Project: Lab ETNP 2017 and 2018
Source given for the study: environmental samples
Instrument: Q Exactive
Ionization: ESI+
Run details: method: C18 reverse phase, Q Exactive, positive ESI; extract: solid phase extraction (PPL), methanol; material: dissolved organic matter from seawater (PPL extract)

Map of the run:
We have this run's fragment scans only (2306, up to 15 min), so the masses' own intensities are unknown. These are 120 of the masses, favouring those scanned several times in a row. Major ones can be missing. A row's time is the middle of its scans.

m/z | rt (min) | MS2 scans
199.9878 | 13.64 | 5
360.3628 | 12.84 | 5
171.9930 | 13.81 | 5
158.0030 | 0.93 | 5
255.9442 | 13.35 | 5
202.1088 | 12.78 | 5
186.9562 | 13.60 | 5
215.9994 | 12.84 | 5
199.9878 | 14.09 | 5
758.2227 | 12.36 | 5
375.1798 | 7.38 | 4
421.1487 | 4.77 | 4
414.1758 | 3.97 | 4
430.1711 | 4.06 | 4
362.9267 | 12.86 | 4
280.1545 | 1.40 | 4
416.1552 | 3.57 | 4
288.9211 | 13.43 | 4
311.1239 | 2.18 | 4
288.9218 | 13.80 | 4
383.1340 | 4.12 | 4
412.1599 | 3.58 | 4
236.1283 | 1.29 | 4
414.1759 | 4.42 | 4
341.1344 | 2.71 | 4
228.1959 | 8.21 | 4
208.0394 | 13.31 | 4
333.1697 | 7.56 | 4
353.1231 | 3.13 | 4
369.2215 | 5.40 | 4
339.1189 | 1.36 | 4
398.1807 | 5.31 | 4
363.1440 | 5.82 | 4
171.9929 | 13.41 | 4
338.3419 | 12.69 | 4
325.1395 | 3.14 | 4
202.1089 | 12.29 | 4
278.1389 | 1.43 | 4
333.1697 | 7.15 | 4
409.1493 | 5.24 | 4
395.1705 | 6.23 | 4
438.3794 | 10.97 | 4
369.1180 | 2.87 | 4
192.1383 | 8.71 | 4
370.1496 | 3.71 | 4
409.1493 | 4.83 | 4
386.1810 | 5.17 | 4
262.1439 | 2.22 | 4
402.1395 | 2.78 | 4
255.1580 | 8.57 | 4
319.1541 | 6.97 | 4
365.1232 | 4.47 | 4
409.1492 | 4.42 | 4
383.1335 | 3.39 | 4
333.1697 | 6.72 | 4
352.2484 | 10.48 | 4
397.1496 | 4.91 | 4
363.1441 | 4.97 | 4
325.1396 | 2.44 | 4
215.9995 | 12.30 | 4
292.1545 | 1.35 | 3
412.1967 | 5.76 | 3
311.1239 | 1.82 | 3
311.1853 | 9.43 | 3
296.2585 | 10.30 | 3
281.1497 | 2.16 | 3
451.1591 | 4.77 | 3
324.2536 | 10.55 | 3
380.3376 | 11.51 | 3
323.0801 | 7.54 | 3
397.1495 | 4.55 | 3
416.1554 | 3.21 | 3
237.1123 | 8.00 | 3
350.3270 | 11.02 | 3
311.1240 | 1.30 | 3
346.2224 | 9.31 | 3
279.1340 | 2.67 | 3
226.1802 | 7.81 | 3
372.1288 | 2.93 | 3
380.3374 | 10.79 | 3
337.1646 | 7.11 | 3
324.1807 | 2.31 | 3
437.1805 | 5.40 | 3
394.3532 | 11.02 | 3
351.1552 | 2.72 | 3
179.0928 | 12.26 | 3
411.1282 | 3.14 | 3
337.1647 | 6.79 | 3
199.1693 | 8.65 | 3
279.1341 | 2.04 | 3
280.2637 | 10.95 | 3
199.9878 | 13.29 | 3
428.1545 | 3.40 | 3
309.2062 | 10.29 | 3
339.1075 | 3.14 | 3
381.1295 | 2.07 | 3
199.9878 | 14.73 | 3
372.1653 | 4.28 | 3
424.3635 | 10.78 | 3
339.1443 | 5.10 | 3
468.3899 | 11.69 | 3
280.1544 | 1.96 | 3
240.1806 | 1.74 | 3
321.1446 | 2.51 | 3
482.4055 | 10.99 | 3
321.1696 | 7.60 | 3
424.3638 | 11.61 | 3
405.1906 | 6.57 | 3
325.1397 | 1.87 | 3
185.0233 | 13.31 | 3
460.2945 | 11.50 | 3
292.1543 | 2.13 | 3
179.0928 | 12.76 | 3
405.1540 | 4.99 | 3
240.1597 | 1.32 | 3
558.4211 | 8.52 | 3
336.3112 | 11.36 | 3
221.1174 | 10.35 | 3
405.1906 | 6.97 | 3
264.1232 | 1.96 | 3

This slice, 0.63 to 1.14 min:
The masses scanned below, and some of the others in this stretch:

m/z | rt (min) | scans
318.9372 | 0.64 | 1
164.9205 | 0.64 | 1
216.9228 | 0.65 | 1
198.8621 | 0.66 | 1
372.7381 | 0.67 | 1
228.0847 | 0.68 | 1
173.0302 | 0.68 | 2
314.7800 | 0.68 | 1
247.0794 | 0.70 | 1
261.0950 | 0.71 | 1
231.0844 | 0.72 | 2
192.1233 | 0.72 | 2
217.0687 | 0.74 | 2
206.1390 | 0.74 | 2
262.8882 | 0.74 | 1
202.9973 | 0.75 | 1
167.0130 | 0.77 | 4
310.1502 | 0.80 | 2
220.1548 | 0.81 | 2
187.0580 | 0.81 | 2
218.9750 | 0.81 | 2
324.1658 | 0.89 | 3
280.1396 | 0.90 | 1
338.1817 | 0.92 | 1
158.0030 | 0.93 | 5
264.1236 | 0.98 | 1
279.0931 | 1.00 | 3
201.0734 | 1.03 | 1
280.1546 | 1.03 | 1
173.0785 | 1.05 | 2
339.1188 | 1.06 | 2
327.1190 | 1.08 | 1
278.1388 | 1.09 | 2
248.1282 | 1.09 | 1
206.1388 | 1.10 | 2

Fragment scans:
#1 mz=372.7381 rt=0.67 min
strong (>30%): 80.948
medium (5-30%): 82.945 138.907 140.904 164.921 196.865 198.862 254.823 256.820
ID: Likely inorganic or metal-containing ion. Confidence 0.80.

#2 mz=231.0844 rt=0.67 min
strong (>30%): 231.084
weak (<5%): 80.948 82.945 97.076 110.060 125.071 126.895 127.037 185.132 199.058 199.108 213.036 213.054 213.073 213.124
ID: The ion is C8H16NaO6+. A better scan would help confirm this.

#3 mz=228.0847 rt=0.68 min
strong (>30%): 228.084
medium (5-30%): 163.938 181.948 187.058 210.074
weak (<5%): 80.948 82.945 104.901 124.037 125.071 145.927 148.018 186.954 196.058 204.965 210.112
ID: Ion formula probably C8H15NNaO5+. A better scan would help confirm this.

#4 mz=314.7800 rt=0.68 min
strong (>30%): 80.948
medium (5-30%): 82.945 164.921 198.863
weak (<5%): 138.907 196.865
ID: Likely inorganic or metal-containing ion. Confidence 0.80.

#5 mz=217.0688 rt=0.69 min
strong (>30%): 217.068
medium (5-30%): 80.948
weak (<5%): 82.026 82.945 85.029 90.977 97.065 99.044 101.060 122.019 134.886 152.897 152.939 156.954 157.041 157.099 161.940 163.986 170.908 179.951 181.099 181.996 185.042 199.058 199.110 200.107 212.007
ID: Likely inorganic or metal-containing ion. Confidence 0.80.

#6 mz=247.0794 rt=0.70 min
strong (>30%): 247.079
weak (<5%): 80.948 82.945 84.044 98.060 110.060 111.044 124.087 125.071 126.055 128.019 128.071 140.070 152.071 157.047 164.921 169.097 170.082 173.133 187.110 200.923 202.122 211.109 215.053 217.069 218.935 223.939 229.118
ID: Ion formula probably C8H16NaO7+. A better scan would help confirm this.

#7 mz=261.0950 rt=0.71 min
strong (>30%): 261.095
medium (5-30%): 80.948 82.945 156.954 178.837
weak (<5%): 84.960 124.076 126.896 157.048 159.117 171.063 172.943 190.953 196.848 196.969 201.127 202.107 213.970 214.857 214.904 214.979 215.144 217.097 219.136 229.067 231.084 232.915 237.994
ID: Precursor loses CH2O to 231.084. Fragments with one fitting formula: 159.117 C12H15+, 124.076 C7H10NO+.

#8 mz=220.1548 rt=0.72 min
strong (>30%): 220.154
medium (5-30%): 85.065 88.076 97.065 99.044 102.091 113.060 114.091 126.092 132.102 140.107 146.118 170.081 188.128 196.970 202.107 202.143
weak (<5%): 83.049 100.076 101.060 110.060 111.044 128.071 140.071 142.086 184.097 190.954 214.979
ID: Ion C10H22NO4+, likely [M+H]+ of C10H21NO4; structure open. Confidence 0.88.
Peaks:
  220.154 = precursor
  202.143 = C10H20NO3+ (H2O lost)
  188.128 = C9H18NO3+ (CH4O lost)
  146.118 = C7H16NO2+ (C3H6O2 lost)
  142.086 = C7H12NO2+
  140.107 = C8H14NO+
  140.071 = C7H10NO2+
  132.102 = C6H14NO2+ (C4H8O2 lost)
  126.092 = C7H12NO+
  114.091 = C6H12NO+
  113.060 = C6H9O2+
  111.044 = C6H7O2+
  110.060 = C6H8NO+
  102.091 = C5H12NO+
  101.060 = C5H9O2+
  100.076 = C5H10NO+
  99.044 = C5H7O2+
  97.065 = C6H9O+
  88.076 = C4H10NO+
  85.065 = C5H9O+
  83.049 = C5H7O+

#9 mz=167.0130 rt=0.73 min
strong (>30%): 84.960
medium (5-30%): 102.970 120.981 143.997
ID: Likely inorganic or metal-containing ion. Confidence 0.80.

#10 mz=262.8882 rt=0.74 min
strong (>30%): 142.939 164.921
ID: Likely inorganic or metal-containing ion. Confidence 0.80.

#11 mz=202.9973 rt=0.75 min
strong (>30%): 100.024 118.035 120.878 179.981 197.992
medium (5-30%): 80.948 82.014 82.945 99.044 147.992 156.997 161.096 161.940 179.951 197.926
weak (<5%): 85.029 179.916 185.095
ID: Likely magnesium adduct ion: MgC4H7N2O4S+. Confidence 0.50.

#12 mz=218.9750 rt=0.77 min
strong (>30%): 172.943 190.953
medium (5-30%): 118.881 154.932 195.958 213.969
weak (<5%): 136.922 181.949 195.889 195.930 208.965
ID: Likely inorganic or metal-containing ion. Confidence 0.80.

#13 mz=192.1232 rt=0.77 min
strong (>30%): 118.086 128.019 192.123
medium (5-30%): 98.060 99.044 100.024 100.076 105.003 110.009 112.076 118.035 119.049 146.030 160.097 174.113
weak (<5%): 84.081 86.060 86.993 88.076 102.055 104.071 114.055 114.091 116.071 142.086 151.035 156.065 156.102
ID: Ion formula probably C8H18NO4+.

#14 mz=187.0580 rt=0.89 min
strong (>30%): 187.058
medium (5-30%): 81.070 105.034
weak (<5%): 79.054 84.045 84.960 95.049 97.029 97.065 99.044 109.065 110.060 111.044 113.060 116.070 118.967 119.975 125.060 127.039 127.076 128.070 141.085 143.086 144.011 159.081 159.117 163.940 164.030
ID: The ion is C6H12NaO5+. A better scan would help confirm this.

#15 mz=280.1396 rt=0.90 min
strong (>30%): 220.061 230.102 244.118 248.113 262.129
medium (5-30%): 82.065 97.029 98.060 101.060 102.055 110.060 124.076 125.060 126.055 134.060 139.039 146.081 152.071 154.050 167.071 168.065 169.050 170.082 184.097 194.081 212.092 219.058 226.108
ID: Ion C11H22NO7+, likely [M+H]+ of C11H21NO7; structure open. Confidence 0.84.
Peaks:
  262.129 = C11H20NO6+ (H2O lost)
  248.113 = C10H18NO6+ (CH4O lost)
  244.118 = C11H18NO5+ (2 H2O lost)
  230.102 = C10H16NO5+
  226.108 = C11H16NO4+ (3 H2O lost)
  212.092 = C10H14NO4+
  194.081 = C10H12NO3+
  184.097 = C9H14NO3+
  170.082 = C8H12NO3+
  169.050 = C8H9O4+
  168.065 = C8H10NO3+
  167.071 = C9H11O3+
  154.050 = C7H8NO3+
  152.071 = C8H10NO2+
  146.081 = C6H12NO3+
  139.039 = C7H7O3+
  134.060 = C8H8NO+
  126.055 = C6H8NO2+
  125.060 = C7H9O2+
  124.076 = C7H10NO+
  110.060 = C6H8NO+
  102.055 = C4H8NO2+
  101.060 = C5H9O2+
  98.060 = C5H8NO+
  97.029 = C5H5O2+
  82.065 = C5H8N+

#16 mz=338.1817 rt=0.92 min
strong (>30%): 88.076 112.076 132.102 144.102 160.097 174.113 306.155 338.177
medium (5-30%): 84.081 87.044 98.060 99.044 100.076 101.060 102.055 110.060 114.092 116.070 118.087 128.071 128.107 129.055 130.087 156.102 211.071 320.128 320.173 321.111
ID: Precursor loses CH4O to 306.155. Formula candidates: C14H28NO8+ 0.88. Under C14H28NO8+: fragment formulas: 306.155 C13H24NO7+, 174.113 C8H16NO3+, 160.097 C7H14NO3+, 156.102 C8H14NO2+, 144.102 C7H14NO2+, 132.102 C6H14NO2+, 130.087 C6H12NO2+, 129.055 C6H9O3+, 128.107 C7H14NO+, 128.071 C6H10NO2+, 118.087 C5H12NO2+, 116.070 C5H10NO2+, 114.092 C6H12NO+, 112.076 C6H10NO+, 110.060 C6H8NO+, 102.055 C4H8NO2+, 101.060 C5H9O2+, 100.076 C5H10NO+, 99.044 C5H7O2+, 98.060 C5H8NO+, 88.076 C4H10NO+, 87.044 C4H7O2+, 84.081 C5H10N+.

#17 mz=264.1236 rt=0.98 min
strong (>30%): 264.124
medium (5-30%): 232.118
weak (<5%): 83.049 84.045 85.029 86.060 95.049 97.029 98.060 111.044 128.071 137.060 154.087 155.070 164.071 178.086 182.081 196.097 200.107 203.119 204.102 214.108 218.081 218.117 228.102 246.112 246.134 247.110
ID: Ion C14H18NO4+, likely [M+H]+ of C14H17NO4; structure open. Confidence 0.79.
Peaks:
  264.124 = precursor
  246.112 = C14H16NO3+ (H2O lost)
  228.102 = C14H14NO2+ (2 H2O lost)
  218.117 = C13H16NO2+ (CH2O2 lost)
  218.081 = C12H12NO3+ (C2H6O lost)
  214.108 = C10H16NO4+ (C4H2 lost)
  204.102 = C12H14NO2+ (C2H4O2 lost)
  200.107 = C13H14NO+ (CH2O2 + H2O lost)
  196.097 = C10H14NO3+ (C4H4O lost)
  182.081 = C9H12NO3+ (C5H6O lost)
  178.086 = C10H12NO2+ (C4H6O2 lost)
  164.071 = C9H10NO2+
  155.070 = C8H11O3+
  154.087 = C8H12NO2+
  137.060 = C8H9O2+
  128.071 = C6H10NO2+
  111.044 = C6H7O2+
  98.060 = C5H8NO+
  97.029 = C5H5O2+
  95.049 = C6H7O+
  86.060 = C4H8NO+
  85.029 = C4H5O2+
  84.045 = C4H6NO+
  83.049 = C5H7O+

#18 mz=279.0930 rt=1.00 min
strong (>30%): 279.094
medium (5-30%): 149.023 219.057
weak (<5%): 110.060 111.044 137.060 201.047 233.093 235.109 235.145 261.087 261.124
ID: Ion formula probably C18H16OP+.

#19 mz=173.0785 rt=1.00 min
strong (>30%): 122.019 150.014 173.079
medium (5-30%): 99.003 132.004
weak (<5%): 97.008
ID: Ion formula probably C6H14NaO4+. A better scan would help confirm this. Much of the strong signal is not assigned to this ion.

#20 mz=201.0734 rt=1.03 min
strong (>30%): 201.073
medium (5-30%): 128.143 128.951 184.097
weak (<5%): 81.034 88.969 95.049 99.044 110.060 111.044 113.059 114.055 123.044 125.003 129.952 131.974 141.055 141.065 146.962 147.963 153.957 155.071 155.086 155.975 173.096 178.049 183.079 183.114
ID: Ion formula probably C7H14NaO5+. The call may need more than this one scan.

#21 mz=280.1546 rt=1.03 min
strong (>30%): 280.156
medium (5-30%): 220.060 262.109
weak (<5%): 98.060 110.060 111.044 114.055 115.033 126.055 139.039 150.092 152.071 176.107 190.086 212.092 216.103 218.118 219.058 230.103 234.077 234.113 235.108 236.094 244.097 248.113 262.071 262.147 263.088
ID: Ion formula probably C15H22NO4+. Confidence 0.59.
Peaks:
  280.156 = precursor
  234.113 = C13H16NO3+ (C2H6O lost)
  218.118 = C13H16NO2+ (C2H6O2 lost)
  216.103 = C13H14NO2+
  212.092 = C10H14NO4+ (C5H8 lost)
  190.086 = C11H12NO2+ (C4H10O2 lost)
  176.107 = C11H14NO+
  152.071 = C8H10NO2+
  150.092 = C9H12NO+
  139.039 = C7H7O3+
  126.055 = C6H8NO2+
  114.055 = C5H8NO2+
  111.044 = C6H7O2+
  110.060 = C6H8NO+
  98.060 = C5H8NO+

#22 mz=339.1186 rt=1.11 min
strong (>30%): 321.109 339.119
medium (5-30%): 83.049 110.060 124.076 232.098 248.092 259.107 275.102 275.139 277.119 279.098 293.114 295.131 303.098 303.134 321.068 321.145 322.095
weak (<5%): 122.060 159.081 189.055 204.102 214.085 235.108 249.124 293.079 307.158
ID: Ion C15H19N2O7+, likely [M+H]+ of C15H18N2O7; structure open. Confidence 0.84.
Peaks:
  339.119 = precursor
  321.109 = C15H17N2O6+ (H2O lost)
  303.098 = C15H15N2O5+ (2 H2O lost)
  293.114 = C14H17N2O5+ (CH2O2 lost)
  279.098 = C13H15N2O5+ (C2H4O2 lost)
  277.119 = C14H17N2O4+ (CH2O3 lost)
  275.102 = C14H15N2O4+ (CH2O2 + H2O lost)
  249.124 = C13H17N2O3+ (C2H2O4 lost)
  248.092 = C13H14NO4+ (C2H5NO3 lost)
  235.108 = C12H15N2O3+
  204.102 = C12H14NO2+
  189.055 = C11H9O3+
  159.081 = C11H11O+
  124.076 = C7H10NO+
  122.060 = C7H8NO+
  110.060 = C6H8NO+
  83.049 = C5H7O+

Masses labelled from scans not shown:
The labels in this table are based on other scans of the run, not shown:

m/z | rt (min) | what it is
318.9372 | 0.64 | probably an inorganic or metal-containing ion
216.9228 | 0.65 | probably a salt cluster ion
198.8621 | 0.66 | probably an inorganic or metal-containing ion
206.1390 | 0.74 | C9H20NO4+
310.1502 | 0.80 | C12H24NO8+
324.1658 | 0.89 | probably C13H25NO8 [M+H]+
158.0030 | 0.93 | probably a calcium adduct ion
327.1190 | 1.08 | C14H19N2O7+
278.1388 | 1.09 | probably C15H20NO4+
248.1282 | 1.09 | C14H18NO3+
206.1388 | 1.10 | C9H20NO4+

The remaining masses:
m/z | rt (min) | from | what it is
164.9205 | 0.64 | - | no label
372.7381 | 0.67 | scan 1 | probably an inorganic or metal-containing ion
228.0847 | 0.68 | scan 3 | tentatively C8H15NNaO5+
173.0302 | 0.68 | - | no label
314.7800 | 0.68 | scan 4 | probably an inorganic or metal-containing ion
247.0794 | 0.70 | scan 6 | tentatively C8H16NaO7+
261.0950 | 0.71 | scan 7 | no label
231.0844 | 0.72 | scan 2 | probably C8H16NaO6+
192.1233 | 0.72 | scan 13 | tentatively C8H18NO4+
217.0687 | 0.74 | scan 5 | probably an inorganic or metal-containing ion
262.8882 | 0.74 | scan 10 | probably an inorganic or metal-containing ion
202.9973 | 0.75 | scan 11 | probably a magnesium adduct ion
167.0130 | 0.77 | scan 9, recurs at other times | probably an inorganic or metal-containing ion (perhaps background, or a peak's tail)
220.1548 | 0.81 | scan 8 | probably C10H21NO4 [M+H]+
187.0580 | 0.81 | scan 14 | probably C6H12NaO5+
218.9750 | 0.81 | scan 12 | probably an inorganic or metal-containing ion
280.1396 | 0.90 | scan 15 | probably C11H21NO7 [M+H]+
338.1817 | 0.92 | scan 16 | no label
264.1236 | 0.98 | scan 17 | probably C14H17NO4 [M+H]+
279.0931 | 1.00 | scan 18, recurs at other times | tentatively C18H16OP+ (perhaps background, or a peak's tail)
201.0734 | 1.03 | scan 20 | tentatively C7H14NaO5+
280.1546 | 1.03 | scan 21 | tentatively C15H22NO4+
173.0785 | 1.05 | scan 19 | tentatively C6H14NaO4+ (the spectrum may be mixed)
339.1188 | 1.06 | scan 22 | probably C15H18N2O7 [M+H]+